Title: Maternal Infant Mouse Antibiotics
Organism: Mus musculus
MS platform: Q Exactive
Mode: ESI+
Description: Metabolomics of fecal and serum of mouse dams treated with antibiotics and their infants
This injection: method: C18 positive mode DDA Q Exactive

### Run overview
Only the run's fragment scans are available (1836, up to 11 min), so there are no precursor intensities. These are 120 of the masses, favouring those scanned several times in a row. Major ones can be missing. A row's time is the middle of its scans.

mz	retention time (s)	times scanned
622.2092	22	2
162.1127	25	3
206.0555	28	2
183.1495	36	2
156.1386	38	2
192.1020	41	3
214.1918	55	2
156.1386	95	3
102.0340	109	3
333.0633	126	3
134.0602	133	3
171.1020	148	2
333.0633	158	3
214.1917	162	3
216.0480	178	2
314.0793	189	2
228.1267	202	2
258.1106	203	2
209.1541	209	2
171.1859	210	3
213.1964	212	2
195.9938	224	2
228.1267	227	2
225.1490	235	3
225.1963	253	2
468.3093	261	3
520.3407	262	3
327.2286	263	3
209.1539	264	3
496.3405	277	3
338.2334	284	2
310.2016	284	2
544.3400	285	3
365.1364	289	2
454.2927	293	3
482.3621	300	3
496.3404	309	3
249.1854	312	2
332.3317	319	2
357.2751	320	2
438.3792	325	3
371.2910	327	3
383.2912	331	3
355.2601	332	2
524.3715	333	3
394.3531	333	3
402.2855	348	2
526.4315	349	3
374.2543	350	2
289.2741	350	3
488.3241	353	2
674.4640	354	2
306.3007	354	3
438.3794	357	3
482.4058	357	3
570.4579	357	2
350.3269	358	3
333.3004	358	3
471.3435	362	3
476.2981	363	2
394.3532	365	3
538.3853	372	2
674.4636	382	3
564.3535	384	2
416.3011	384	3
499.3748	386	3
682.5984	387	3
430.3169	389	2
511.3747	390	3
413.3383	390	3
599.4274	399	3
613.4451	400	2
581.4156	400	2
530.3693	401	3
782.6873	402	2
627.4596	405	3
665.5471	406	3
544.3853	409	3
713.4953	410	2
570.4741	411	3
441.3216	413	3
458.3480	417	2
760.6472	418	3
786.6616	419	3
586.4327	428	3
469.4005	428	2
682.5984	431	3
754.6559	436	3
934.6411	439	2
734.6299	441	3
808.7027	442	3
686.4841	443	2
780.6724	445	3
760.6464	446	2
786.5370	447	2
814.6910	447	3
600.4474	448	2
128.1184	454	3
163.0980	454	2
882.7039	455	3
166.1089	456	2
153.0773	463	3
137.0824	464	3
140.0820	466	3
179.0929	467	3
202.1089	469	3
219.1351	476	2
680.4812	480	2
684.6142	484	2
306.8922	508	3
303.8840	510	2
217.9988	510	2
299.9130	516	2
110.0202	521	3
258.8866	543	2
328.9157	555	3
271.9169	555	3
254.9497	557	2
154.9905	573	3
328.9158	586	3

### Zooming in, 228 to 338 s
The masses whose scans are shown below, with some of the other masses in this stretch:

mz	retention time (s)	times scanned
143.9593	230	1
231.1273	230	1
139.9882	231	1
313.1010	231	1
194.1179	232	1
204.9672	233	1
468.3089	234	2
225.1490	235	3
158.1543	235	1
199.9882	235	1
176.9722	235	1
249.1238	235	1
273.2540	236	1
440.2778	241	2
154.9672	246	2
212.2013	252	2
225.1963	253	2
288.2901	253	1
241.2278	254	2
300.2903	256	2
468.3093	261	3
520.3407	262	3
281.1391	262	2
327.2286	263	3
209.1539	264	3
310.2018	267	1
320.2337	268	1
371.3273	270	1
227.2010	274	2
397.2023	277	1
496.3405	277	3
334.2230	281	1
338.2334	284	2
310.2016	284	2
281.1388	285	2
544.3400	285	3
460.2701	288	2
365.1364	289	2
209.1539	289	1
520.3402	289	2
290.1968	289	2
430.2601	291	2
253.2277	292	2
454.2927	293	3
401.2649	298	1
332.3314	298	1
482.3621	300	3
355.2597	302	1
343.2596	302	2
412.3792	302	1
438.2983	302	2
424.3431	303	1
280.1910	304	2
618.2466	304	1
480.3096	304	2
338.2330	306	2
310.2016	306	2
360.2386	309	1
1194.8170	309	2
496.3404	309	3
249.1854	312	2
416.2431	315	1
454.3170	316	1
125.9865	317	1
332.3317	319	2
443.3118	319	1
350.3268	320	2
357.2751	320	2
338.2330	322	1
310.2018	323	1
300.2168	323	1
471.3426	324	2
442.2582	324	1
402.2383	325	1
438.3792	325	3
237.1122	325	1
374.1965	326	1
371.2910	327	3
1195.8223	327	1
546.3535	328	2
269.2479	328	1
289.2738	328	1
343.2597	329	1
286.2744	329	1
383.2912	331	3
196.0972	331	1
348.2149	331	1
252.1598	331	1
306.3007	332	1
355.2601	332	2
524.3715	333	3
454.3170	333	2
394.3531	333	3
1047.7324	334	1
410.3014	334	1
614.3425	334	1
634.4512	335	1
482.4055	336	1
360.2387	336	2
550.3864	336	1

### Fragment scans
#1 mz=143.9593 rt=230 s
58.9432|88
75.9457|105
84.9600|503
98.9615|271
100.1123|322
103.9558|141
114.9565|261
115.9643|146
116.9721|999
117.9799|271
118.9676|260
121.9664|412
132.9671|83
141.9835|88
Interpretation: Likely inorganic or metal-containing ion.

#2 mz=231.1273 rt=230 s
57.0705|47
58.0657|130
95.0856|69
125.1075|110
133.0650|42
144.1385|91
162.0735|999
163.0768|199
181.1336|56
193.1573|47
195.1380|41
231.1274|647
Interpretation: By mass alone: 144.1385 C8H18NO+, 125.1075 C7H13N2+, 95.0856 C7H11+, 58.0657 C3H8N+. No formula scored well. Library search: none.

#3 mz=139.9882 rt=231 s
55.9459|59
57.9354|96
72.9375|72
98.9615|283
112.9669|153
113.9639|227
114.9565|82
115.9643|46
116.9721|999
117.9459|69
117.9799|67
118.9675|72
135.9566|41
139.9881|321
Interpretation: Likely inorganic or metal-containing ion.

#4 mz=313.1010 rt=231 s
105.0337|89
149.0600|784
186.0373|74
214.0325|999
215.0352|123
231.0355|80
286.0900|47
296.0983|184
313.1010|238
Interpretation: Ranked ion formulas (unconfirmed): C17H17N2O2S+ 0.72. Top candidate: [M+H]+ of C17H16N2O2S. Assuming C17H17N2O2S+: fragment formulas: 286.0900 C16H16NO2S+, 214.0325 C12H8NOS+, 186.0373 C11H8NS+, 149.0600 C9H9O2+, 105.0337 C7H5O+. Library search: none.

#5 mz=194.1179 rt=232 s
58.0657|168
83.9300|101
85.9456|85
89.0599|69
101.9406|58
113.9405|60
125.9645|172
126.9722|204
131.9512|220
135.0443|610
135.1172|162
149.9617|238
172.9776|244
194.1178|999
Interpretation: Ion formula C11H16NO2+; adduct and structure open. This scan alone may not settle the call.

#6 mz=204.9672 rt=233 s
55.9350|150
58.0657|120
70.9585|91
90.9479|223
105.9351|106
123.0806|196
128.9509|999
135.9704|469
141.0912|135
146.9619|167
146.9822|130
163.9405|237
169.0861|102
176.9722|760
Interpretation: Likely inorganic or metal-containing ion.

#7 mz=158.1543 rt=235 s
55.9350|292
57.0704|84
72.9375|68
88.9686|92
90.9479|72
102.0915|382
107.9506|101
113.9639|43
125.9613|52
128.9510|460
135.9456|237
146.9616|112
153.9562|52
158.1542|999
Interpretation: Likely formula C9H19NO ([M+H]+, ion C9H20NO+).

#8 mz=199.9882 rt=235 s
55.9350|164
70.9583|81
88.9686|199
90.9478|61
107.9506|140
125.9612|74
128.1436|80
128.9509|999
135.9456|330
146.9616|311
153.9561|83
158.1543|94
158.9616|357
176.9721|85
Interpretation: Likely inorganic or metal-containing ion.

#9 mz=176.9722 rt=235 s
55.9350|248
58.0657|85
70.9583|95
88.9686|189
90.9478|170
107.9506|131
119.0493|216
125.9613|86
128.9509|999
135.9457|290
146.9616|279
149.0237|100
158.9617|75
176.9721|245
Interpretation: Likely inorganic or metal-containing ion.

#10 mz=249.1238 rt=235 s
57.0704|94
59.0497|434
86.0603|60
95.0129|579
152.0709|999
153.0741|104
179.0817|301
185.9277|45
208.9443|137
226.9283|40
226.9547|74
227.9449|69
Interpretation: Ranked ion formulas (unconfirmed): C13H17N2O3+ 0.67. Top candidate: [M+H]+ of C13H16N2O3. Assuming C13H17N2O3+: fragment formulas: 179.0817 C9H11N2O2+, 152.0709 C8H10NO2+, 95.0129 C5H3O2+, 86.0603 C4H8NO+, 59.0497 C3H7O+, 57.0704 C4H9+. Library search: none.

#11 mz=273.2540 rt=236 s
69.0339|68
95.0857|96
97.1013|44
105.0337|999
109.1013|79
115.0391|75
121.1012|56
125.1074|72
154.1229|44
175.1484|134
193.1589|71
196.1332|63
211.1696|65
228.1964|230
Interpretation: Precursor loses C2H7N to 228.1964. By mass alone: 109.1013 C8H13+, 95.0857 C7H11+, 69.0339 C4H5O+. Ranked ion formulas (unconfirmed): C15H33N2O2+ 0.35. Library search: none.

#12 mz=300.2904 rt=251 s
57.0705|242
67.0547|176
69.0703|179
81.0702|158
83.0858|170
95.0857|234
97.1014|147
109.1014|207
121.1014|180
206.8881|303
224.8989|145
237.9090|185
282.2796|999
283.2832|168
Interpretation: Likely formula C18H37NO2 ([M+H]+, ion C18H38NO2+).
Possible structures for C18H37NO2 [M+H]+ (probability):
5-hydroxy,3E-sphingosine, CCCCCCCCCCCCCC(O)C=CC(N)CO, p=5%
1-[(2S,3R)-3-(hydroxymethyl)aziridin-2-yl]pentadecan-1-ol, CCCCCCCCCCCCCCC(O)C1NC1CO, p=4%
6-dodecyl-2-(hydroxymethyl)piperidin-3-ol, CCCCCCCCCCCCC1CCC(O)C(CO)N1, p=4%
something else, p=87%
Assigned peaks:
57.0705 C4H9+
67.0547 C5H7+
69.0703 C5H9+
81.0702 C6H9+
83.0858 C6H11+
95.0857 C7H11+
97.1014 C7H13+
109.1014 C8H13+
121.1014 C9H13+
282.2796 C18H36NO+ (H2O lost)

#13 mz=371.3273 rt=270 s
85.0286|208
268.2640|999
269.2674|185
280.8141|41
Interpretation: Ion formula C21H43N2O3+; adduct and structure open. Class: Carboxylic acids and derivatives.
Assigned peaks:
85.0286 C4H5O2+
268.2640 C17H34NO+ (C4H9NO2 lost)

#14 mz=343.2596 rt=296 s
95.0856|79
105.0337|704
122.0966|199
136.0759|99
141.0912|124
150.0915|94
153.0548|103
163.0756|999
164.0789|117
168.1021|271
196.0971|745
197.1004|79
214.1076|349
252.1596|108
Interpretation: Likely formula C18H31NO4 ([M+NH4]+, ion C18H35N2O4+).
Assigned peaks:
95.0856 C7H11+
105.0337 C7H5O+
122.0966 C8H12N+
136.0759 C8H10NO+
141.0912 C8H13O2+
150.0915 C9H12NO+
153.0548 C8H9O3+
163.0756 C10H11O2+
168.1021 C9H14NO2+ (C9H21NO2 lost)
214.1076 C10H16NO4+ (C8H19N lost)

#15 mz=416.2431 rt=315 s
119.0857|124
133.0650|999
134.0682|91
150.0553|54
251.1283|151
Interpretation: Likely formula C24H30O5 ([M+NH4]+, ion C24H34NO5+).
Assigned peaks:
119.0857 C9H11+
133.0650 C9H9O+
150.0553 C8H8NO2+
251.1283 C14H19O4+ (C10H15NO lost)

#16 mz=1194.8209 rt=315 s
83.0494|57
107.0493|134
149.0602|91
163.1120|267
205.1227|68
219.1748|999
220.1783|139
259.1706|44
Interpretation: [M+NH4]+ of C73H108O12; best candidate, uncertain: Antioxidant 1010, CC(C)(C)c1cc(CCC(=O)OCC(COC(=O)CCc2cc(C(C)(C)C)c(O)c(C(C)(C)C)c2)(COC(=O)CCc2cc(C(C)(C)C)c(O)c(C(C)(C)C)c2)COC(=O)CCc2cc(C(C)(C)C)c(O)c(C(C)(C)C)c2)cc(C(C)(C)C)c1O.
Possible structures for C73H108O12 [M+NH4]+ (probability):
Antioxidant 1010, CC(C)(C)c1cc(CCC(=O)OCC(COC(=O)CCc2cc(C(C)(C)C)c(O)c(C(C)(C)C)c2)(COC(=O)CCc2cc(C(C)(C)C)c(O)c(C(C)(C)C)c2)COC(=O)CCc2cc(C(C)(C)C)c(O)c(C(C)(C)C)c2)cc(C(C)(C)C)c1O, p=54%
something else, p=46%
Assigned peaks:
83.0494 C5H7O+
107.0493 C7H7O+
149.0602 C9H9O2+
163.1120 C11H15O+
205.1227 C13H17O2+
219.1748 C15H23O+
259.1706 C17H23O2+

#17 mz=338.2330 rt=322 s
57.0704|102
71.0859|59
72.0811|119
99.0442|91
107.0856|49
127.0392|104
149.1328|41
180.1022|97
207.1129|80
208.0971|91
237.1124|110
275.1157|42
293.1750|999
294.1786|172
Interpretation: Ion formula C19H32NO4+; adduct and structure open.
Assigned peaks:
57.0704 C4H9+
71.0859 C5H11+
99.0442 C5H7O2+
107.0856 C8H11+
127.0392 C6H7O3+
149.1328 C11H17+ (C8H15NO4 lost)
180.1022 C10H14NO2+ (C9H18O2 lost)
208.0971 C11H14NO3+ (C8H18O lost)
237.1124 C13H17O4+ (C6H15N lost)
293.1750 C17H25O4+ (C2H7N lost)

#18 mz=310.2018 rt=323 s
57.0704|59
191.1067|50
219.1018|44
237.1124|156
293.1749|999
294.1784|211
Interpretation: Ion formula C17H28NO4+; adduct and structure open. May be an in-source fragment.
Assigned peaks:
57.0704 C4H9+
191.1067 C12H15O2+ (C5H13NO2 lost)
237.1124 C13H17O4+ (C4H11N lost)
293.1749 C17H25O4+ (NH3 lost)

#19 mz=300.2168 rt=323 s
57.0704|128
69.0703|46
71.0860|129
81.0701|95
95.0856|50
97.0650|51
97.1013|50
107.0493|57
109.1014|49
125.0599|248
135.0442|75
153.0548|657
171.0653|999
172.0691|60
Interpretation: Likely formula C16H26O4 ([M+NH4]+, ion C16H30NO4+).
Assigned peaks:
57.0704 C4H9+
69.0703 C5H9+
71.0860 C5H11+
81.0701 C6H9+
95.0856 C7H11+
97.0650 C6H9O+
97.1013 C7H13+
107.0493 C7H7O+
109.1014 C8H13+ (C8H17NO4 lost)
125.0599 C7H9O2+ (C9H21NO2 lost)
135.0442 C8H7O2+
153.0548 C8H9O3+
171.0653 C8H11O4+ (C8H19N lost)

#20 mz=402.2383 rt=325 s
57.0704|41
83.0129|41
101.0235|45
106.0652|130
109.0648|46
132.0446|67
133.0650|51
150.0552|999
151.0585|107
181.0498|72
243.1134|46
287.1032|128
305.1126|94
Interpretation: Likely formula C22H28N2O4 ([M+NH4]+, ion C22H32N3O4+). Class: Benzene and substituted derivatives.
Possible structures for C22H28N2O4 [M+NH4]+ (probability):
CC(C)OC(=O)Nc1ccc(Cc2ccc(NC(=O)OC(C)(C)C)cc2)cc1 (in silico), p=17%
something else, p=83%
Assigned peaks:
57.0704 C4H9+
83.0129 C4H3O2+
101.0235 C4H5O3+
106.0652 C7H8N+
109.0648 C7H9O+
132.0446 C8H6NO+
133.0650 C9H9O+
150.0552 C8H8NO2+
181.0498 C9H9O4+
243.1134 C14H15N2O2+ (C8H17NO2 lost)
287.1032 C15H15N2O4+ (C7H17N lost)

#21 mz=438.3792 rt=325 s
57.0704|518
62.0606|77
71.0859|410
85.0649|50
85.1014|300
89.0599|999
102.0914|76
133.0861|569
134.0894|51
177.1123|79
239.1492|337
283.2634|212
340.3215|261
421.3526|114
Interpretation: Ion formula C23H52NO6+; adduct and structure open. Class: Organooxygen compounds.
Assigned peaks:
57.0704 C4H9+
71.0859 C5H11+
85.0649 C5H9O+
85.1014 C6H13+
239.1492 C10H23O6+ (C13H29N lost)
340.3215 C21H42NO2+
421.3526 C23H49O6+ (NH3 lost)

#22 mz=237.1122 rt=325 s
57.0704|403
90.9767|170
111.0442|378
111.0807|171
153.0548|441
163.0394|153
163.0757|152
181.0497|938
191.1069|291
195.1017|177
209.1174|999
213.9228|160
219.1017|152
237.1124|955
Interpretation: Ion formula C13H17O4+; adduct and structure open.
Assigned peaks:
57.0704 C4H9+ (C9H8O4 lost)
111.0442 C6H7O2+ (C7H10O2 lost)
111.0807 C7H11O+ (C6H6O3 lost)
153.0548 C8H9O3+ (C5H8O lost)
163.0394 C9H7O3+ (C4H10O lost)
163.0757 C10H11O2+ (C3H6O2 lost)
181.0497 C9H9O4+ (C4H8 lost)
191.1069 C12H15O2+ (CH2O2 lost)
195.1017 C11H15O3+ (C2H2O lost)
209.1174 C12H17O3+ (CO lost)
219.1017 C13H15O3+ (H2O lost)
237.1124 C13H17O4+ precursor

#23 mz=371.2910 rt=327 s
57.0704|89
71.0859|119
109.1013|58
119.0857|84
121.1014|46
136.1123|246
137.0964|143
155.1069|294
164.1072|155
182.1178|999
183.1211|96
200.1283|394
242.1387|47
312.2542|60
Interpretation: Likely formula C20H35NO4 ([M+NH4]+, ion C20H39N2O4+). Class: Fatty Acyls.
Assigned peaks:
57.0704 C4H9+
71.0859 C5H11+
109.1013 C8H13+
119.0857 C9H11+
121.1014 C9H13+
136.1123 C9H14N+
137.0964 C9H13O+
155.1069 C9H15O2+
164.1072 C10H14NO+
182.1178 C10H16NO2+ (C10H23NO2 lost)
200.1283 C10H18NO3+ (C10H21NO lost)
242.1387 C12H20NO4+ (C8H19N lost)
312.2542 C18H34NO3+ (C2H5NO lost)

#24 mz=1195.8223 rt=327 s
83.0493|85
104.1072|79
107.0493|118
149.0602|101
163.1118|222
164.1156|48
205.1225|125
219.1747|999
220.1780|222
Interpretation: By mass alone: 163.1118 C11H15O+, 107.0493 C7H7O+, 104.1072 C5H14NO+, 83.0493 C5H7O+. No formula scored well. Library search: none.

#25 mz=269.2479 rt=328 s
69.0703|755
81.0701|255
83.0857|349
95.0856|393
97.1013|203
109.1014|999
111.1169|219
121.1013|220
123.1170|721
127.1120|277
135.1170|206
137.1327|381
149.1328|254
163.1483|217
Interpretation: Ion formula C17H33O2+; adduct and structure open.
Assigned peaks:
69.0703 C5H9+
81.0701 C6H9+ (C11H24O2 lost)
83.0857 C6H11+ (C11H22O2 lost)
95.0856 C7H11+ (C10H22O2 lost)
97.1013 C7H13+ (C10H20O2 lost)
109.1014 C8H13+ (C9H20O2 lost)
111.1169 C8H15+ (C9H18O2 lost)
121.1013 C9H13+
123.1170 C9H15+ (C8H18O2 lost)
127.1120 C8H15O+ (C9H18O lost)
135.1170 C10H15+
137.1327 C10H17+ (C7H16O2 lost)

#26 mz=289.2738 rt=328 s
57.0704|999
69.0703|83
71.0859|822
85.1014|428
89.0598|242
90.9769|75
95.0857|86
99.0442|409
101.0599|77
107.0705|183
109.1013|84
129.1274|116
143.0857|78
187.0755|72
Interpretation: Likely formula C17H36O3 ([M+H]+, ion C17H37O3+). Class: Organooxygen compounds.
Possible structures for C17H36O3 [M+H]+ (probability):
2-(2-tridecoxyethoxy)ethanol, CCCCCCCCCCCCCOCCOCCO, p=49%
2-[2-(11-methyldodecoxy)ethoxy]ethanol, CC(C)CCCCCCCCCCOCCOCCO, p=6%
CCC(C)CCCCCCCCCOCCOCCO (in silico), p=3%
something else, p=42%
Assigned peaks:
57.0704 C4H9+
69.0703 C5H9+
71.0859 C5H11+
85.1014 C6H13+
95.0857 C7H11+
101.0599 C5H9O2+
107.0705 C4H11O3+ (C13H26 lost)
109.1013 C8H13+
129.1274 C8H17O+ (C9H20O2 lost)

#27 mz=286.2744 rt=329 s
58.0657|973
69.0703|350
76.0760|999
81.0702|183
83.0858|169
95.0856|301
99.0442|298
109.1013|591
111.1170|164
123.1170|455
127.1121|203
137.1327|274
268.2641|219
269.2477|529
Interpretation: [M+H]+ of C17H35NO2; a weak lead is Pentadecanoyl Ethanolamide, CCCCCCCCCCCCCCC(=O)NCCO or something close to it.
Assigned peaks:
58.0657 C3H8N+
69.0703 C5H9+
76.0760 C3H10NO+
81.0702 C6H9+
83.0858 C6H11+
95.0856 C7H11+
99.0442 C5H7O2+
109.1013 C8H13+
111.1170 C8H15+ (C9H21NO2 lost)
123.1170 C9H15+
127.1121 C8H15O+ (C9H21NO lost)
137.1327 C10H17+
268.2641 C17H34NO+ (H2O lost)
269.2477 C17H33O2+ (NH3 lost)

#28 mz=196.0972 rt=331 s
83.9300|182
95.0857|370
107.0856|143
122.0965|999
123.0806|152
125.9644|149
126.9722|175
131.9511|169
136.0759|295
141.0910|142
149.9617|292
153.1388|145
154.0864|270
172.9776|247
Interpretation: Ion formula C10H14NO3+; adduct and structure open.
Possible structures (probability):
kainic acid, C=C(C)C1CNC(C(=O)O)C1CC(=O)O as [M+H-H2O]+, p=7%
O=CNC(CC1C=CCC=C1)C(=O)O as [M+H]+ (in silico), p=4%
something else, p=89%
Assigned peaks:
95.0857 C7H11+ (C3H3NO3 lost)
107.0856 C8H11+ (C2H3NO3 lost)
122.0965 C8H12N+ (C2H2O3 lost)
123.0806 C8H11O+ (C2H3NO2 lost)
136.0759 C8H10NO+ (C2H4O2 lost)
141.0910 C8H13O2+ (C2HNO lost)
154.0864 C8H12NO2+ (C2H2O lost)

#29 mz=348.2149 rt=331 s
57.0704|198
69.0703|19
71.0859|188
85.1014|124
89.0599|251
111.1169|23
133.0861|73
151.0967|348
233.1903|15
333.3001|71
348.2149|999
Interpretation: Likely formula C18H31NO4 ([M+Na]+, ion C18H31NNaO4+). Another ion of the same compound would help confirm this.
Assigned peaks:
57.0704 C4H9+
69.0703 C5H9+
71.0859 C5H11+
85.1014 C6H13+
111.1169 C8H15+
151.0967 C6H15O4+ (C12H16NNa lost)
233.1903 C16H25O+ (C2H6NNaO3 lost)
348.2149 C18H31NNaO4+ precursor

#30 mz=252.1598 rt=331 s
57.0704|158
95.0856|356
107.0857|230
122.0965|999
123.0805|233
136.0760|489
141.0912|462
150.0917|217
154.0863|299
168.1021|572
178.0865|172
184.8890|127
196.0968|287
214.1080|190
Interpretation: Ion formula C14H22NO3+; adduct and structure open.
Assigned peaks:
57.0704 C4H9+ (C10H13NO3 lost)
95.0856 C7H11+ (C7H11NO3 lost)
107.0857 C8H11+ (C6H11NO3 lost)
122.0965 C8H12N+ (C6H10O3 lost)
123.0805 C8H11O+ (C6H11NO2 lost)
136.0760 C8H10NO+ (C6H12O2 lost)
141.0912 C8H13O2+ (C6H9NO lost)
150.0917 C9H12NO+ (C5H10O2 lost)
154.0863 C8H12NO2+ (C6H10O lost)
168.1021 C9H14NO2+ (C5H8O lost)
178.0865 C10H12NO2+ (C4H10O lost)
196.0968 C10H14NO3+ (C4H8 lost)

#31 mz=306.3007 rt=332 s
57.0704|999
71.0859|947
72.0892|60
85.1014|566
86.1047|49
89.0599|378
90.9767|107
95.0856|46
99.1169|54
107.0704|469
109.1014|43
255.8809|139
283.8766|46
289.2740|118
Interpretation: Appears at about the same time as scan 26, and the two masses fit one molecule, C17H36O3, as [M+H]+ there and [M+NH4]+ here. So this ion is probably C17H40NO3+.
Possible structures for C17H36O3 [M+NH4]+ (probability):
2-(2-tridecoxyethoxy)ethanol, CCCCCCCCCCCCCOCCOCCO, p=16%
something else, p=84%
Assigned peaks:
57.0704 C4H9+
71.0859 C5H11+
85.1014 C6H13+
95.0856 C7H11+
99.1169 C7H15+
107.0704 C4H11O3+ (C13H29N lost)
109.1014 C8H13+
289.2740 C17H37O3+ (NH3 lost)

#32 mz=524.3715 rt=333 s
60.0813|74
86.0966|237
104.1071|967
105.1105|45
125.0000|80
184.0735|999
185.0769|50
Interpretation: [M+H]+ of LPC 18:0, C26H54NO7P (rule-based lipid annotation). Branching and the place of the chain on the backbone are not determined.
Assigned peaks:
60.0813 C3H10N+
86.0966 C5H12N+
104.1071 C5H14NO+
125.0000 C2H6O4P+
184.0735 C5H15NO4P+

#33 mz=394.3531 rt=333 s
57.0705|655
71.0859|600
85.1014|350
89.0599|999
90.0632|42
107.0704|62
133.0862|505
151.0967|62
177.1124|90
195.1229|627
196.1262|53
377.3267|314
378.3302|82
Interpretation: Likely formula C21H44O5 ([M+NH4]+, ion C21H48NO5+). Class: Organooxygen compounds.
Assigned peaks:
57.0705 C4H9+
71.0859 C5H11+
85.1014 C6H13+
107.0704 C4H11O3+
151.0967 C6H15O4+
195.1229 C8H19O5+ (C13H29N lost)
377.3267 C21H45O5+ (NH3 lost)

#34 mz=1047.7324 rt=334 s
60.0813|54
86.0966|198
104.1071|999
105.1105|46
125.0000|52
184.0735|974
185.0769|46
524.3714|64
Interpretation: Appears at about the same time as scan 32, and together they fit one molecule, C26H54NO7P, as [M+H]+ there and [2M+H]+ here. That would make the ion C52H109N2O14P2+.
Assigned peaks:
60.0813 C3H10N+
86.0966 C5H12N+
104.1071 C5H14NO+
125.0000 C2H6O4P+
184.0735 C5H15NO4P+

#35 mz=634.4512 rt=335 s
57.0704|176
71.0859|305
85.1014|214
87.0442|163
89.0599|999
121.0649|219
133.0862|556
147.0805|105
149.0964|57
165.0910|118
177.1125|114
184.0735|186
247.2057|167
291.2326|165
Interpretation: [M+NH4]+ of C33H60O10. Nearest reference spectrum Nonoxynol-9, CCCCCCCCCc1ccc(OCCOCCOCCOCCOCCOCCOCCOCCOCCO)cc1; the fit is partial, so an isomer is as likely. Class: Phenol ethers.
Assigned peaks:
57.0704 C4H9+
71.0859 C5H11+
85.1014 C6H13+
87.0442 C4H7O2+
89.0599 C4H9O2+
121.0649 C8H9O+
133.0862 C6H13O3+
147.0805 C10H11O+
149.0964 C10H13O+
165.0910 C10H13O2+
177.1125 C8H17O4+
247.2057 C17H27O+
291.2326 C19H31O2+

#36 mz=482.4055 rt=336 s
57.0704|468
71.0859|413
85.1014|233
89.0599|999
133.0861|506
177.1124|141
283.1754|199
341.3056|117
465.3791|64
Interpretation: Likely formula C25H52O7 ([M+NH4]+, ion C25H56NO7+). Class: Organooxygen compounds.
Assigned peaks:
57.0704 C4H9+
71.0859 C5H11+
85.1014 C6H13+
283.1754 C12H27O7+ (C13H29N lost)
465.3791 C25H53O7+ (NH3 lost)

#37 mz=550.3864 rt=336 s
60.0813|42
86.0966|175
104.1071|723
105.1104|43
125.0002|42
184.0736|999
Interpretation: [M+H]+ of LPC 20:1, C28H56NO7P (rule-based lipid annotation).
Assigned peaks:
60.0813 C3H10N+
86.0966 C5H12N+
104.1071 C5H14NO+
125.0002 C2H6O4P+
184.0736 C5H15NO4P+

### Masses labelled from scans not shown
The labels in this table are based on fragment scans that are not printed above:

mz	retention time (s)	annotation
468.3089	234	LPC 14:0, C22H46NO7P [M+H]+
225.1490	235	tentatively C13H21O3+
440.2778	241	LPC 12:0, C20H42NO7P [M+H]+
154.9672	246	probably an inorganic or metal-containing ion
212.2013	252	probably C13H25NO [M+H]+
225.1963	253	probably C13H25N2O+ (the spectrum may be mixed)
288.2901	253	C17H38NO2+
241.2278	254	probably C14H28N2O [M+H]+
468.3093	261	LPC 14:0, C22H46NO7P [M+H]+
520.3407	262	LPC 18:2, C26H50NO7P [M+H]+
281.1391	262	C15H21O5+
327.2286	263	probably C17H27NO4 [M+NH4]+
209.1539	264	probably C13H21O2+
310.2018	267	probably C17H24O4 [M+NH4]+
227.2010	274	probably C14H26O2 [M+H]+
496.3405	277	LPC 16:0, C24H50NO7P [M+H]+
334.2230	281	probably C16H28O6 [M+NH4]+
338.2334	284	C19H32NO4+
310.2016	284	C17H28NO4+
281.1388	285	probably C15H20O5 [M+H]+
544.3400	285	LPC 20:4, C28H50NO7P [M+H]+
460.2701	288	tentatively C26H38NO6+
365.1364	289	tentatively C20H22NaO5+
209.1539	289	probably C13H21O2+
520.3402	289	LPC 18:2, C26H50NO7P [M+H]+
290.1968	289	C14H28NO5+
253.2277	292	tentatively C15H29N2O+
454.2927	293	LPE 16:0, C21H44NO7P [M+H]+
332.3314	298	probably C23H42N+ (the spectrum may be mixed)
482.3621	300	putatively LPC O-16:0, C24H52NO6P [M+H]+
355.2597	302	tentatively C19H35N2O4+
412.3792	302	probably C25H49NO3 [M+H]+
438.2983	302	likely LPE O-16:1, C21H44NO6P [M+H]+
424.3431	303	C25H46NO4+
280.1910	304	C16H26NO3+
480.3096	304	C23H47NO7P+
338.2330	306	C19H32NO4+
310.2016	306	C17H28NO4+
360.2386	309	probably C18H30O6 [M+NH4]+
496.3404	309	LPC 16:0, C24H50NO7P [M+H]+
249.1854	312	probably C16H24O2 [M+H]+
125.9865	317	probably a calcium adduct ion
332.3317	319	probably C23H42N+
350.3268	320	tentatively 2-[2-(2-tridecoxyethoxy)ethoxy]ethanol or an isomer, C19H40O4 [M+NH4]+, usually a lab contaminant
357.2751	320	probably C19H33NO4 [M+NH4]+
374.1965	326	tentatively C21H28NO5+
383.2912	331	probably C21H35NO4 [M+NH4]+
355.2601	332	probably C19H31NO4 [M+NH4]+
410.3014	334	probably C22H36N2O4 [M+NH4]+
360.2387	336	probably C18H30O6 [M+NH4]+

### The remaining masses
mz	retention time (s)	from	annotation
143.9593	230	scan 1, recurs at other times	probably an inorganic or metal-containing ion (perhaps background, or a peak's tail)
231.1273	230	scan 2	unassigned
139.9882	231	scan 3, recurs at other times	probably an inorganic or metal-containing ion (perhaps background, or a peak's tail)
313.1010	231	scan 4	unassigned
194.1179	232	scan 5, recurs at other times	probably C11H16NO2+ (perhaps background, or a peak's tail)
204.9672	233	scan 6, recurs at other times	probably an inorganic or metal-containing ion (perhaps background, or a peak's tail)
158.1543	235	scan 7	probably C9H19NO [M+H]+
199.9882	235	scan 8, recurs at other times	probably an inorganic or metal-containing ion (perhaps background, or a peak's tail)
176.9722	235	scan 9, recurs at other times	probably an inorganic or metal-containing ion (perhaps background, or a peak's tail)
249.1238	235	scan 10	unassigned
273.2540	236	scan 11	unassigned
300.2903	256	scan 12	probably C18H37NO2 [M+H]+
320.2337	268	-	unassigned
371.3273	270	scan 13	C21H43N2O3+
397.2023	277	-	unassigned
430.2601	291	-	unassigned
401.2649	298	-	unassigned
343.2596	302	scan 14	probably C18H31NO4 [M+NH4]+
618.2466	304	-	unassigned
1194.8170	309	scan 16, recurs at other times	tentatively Antioxidant 1010, C73H108O12 [M+NH4]+, usually a lab contaminant (perhaps background, or a peak's tail)
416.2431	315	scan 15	probably C24H30O5 [M+NH4]+
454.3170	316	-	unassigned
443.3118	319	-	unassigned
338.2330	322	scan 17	C19H32NO4+
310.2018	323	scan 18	C17H28NO4+
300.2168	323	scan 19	probably C16H26O4 [M+NH4]+
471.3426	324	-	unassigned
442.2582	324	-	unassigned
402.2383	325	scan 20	probably C22H28N2O4 [M+NH4]+
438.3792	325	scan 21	C23H52NO6+, in a PEG-type series, so probably a contaminant
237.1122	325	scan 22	C13H17O4+
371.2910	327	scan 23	probably C20H35NO4 [M+NH4]+
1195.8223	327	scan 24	unassigned
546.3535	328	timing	probably [M+Na]+ of the molecule that gives 524.3715 (LPC 18:0)
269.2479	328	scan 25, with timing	probably [M+H-NH3]+ of the molecule that gives 286.2744 (tentatively Pentadecanoyl Ethanolamide or an isomer)
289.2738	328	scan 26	probably C17H36O3 [M+H]+
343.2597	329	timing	probably [M+NH4]+ of the molecule that gives 348.2149 (C18H31NO4)
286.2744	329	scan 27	tentatively Pentadecanoyl Ethanolamide or an isomer, C17H35NO2 [M+H]+
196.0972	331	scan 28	C10H14NO3+
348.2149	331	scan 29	probably C18H31NO4 [M+Na]+
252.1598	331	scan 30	C14H22NO3+
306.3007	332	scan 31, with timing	probably [M+NH4]+ of the molecule that gives 289.2738 (C17H36O3)
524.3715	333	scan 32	LPC 18:0, C26H54NO7P [M+H]+
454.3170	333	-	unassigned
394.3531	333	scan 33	probably C21H44O5 [M+NH4]+, in a PEG-type series, so probably a contaminant
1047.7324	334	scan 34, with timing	probably [2M+H]+ of the molecule that gives 524.3715 (LPC 18:0)
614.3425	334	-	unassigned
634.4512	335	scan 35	tentatively Nonoxynol-9 or an isomer, C33H60O10 [M+NH4]+, usually a lab contaminant
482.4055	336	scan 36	probably C25H52O7 [M+NH4]+, in a PEG-type series, so probably a contaminant
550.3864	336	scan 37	LPC 20:1, C28H56NO7P [M+H]+

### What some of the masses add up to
- At 328 s, 2 masses probably come from one molecule, C17H36O3: 289.2738 [M+H]+ and 306.3007 [M+NH4]+.
- At 329 s, 2 masses probably come from one molecule, tentatively Pentadecanoyl Ethanolamide or an isomer (C17H35NO2): 286.2744 [M+H]+ and 269.2479 [M+H-NH3]+.
- At 331 s, 2 masses probably come from one molecule, C18H31NO4: 348.2149 [M+Na]+ and 343.2597 [M+NH4]+.
- At 333 s, 3 masses probably come from one molecule, LPC 18:0 (C26H54NO7P): 524.3715 [M+H]+, 546.3535 [M+Na]+ and 1047.7324 [2M+H]+.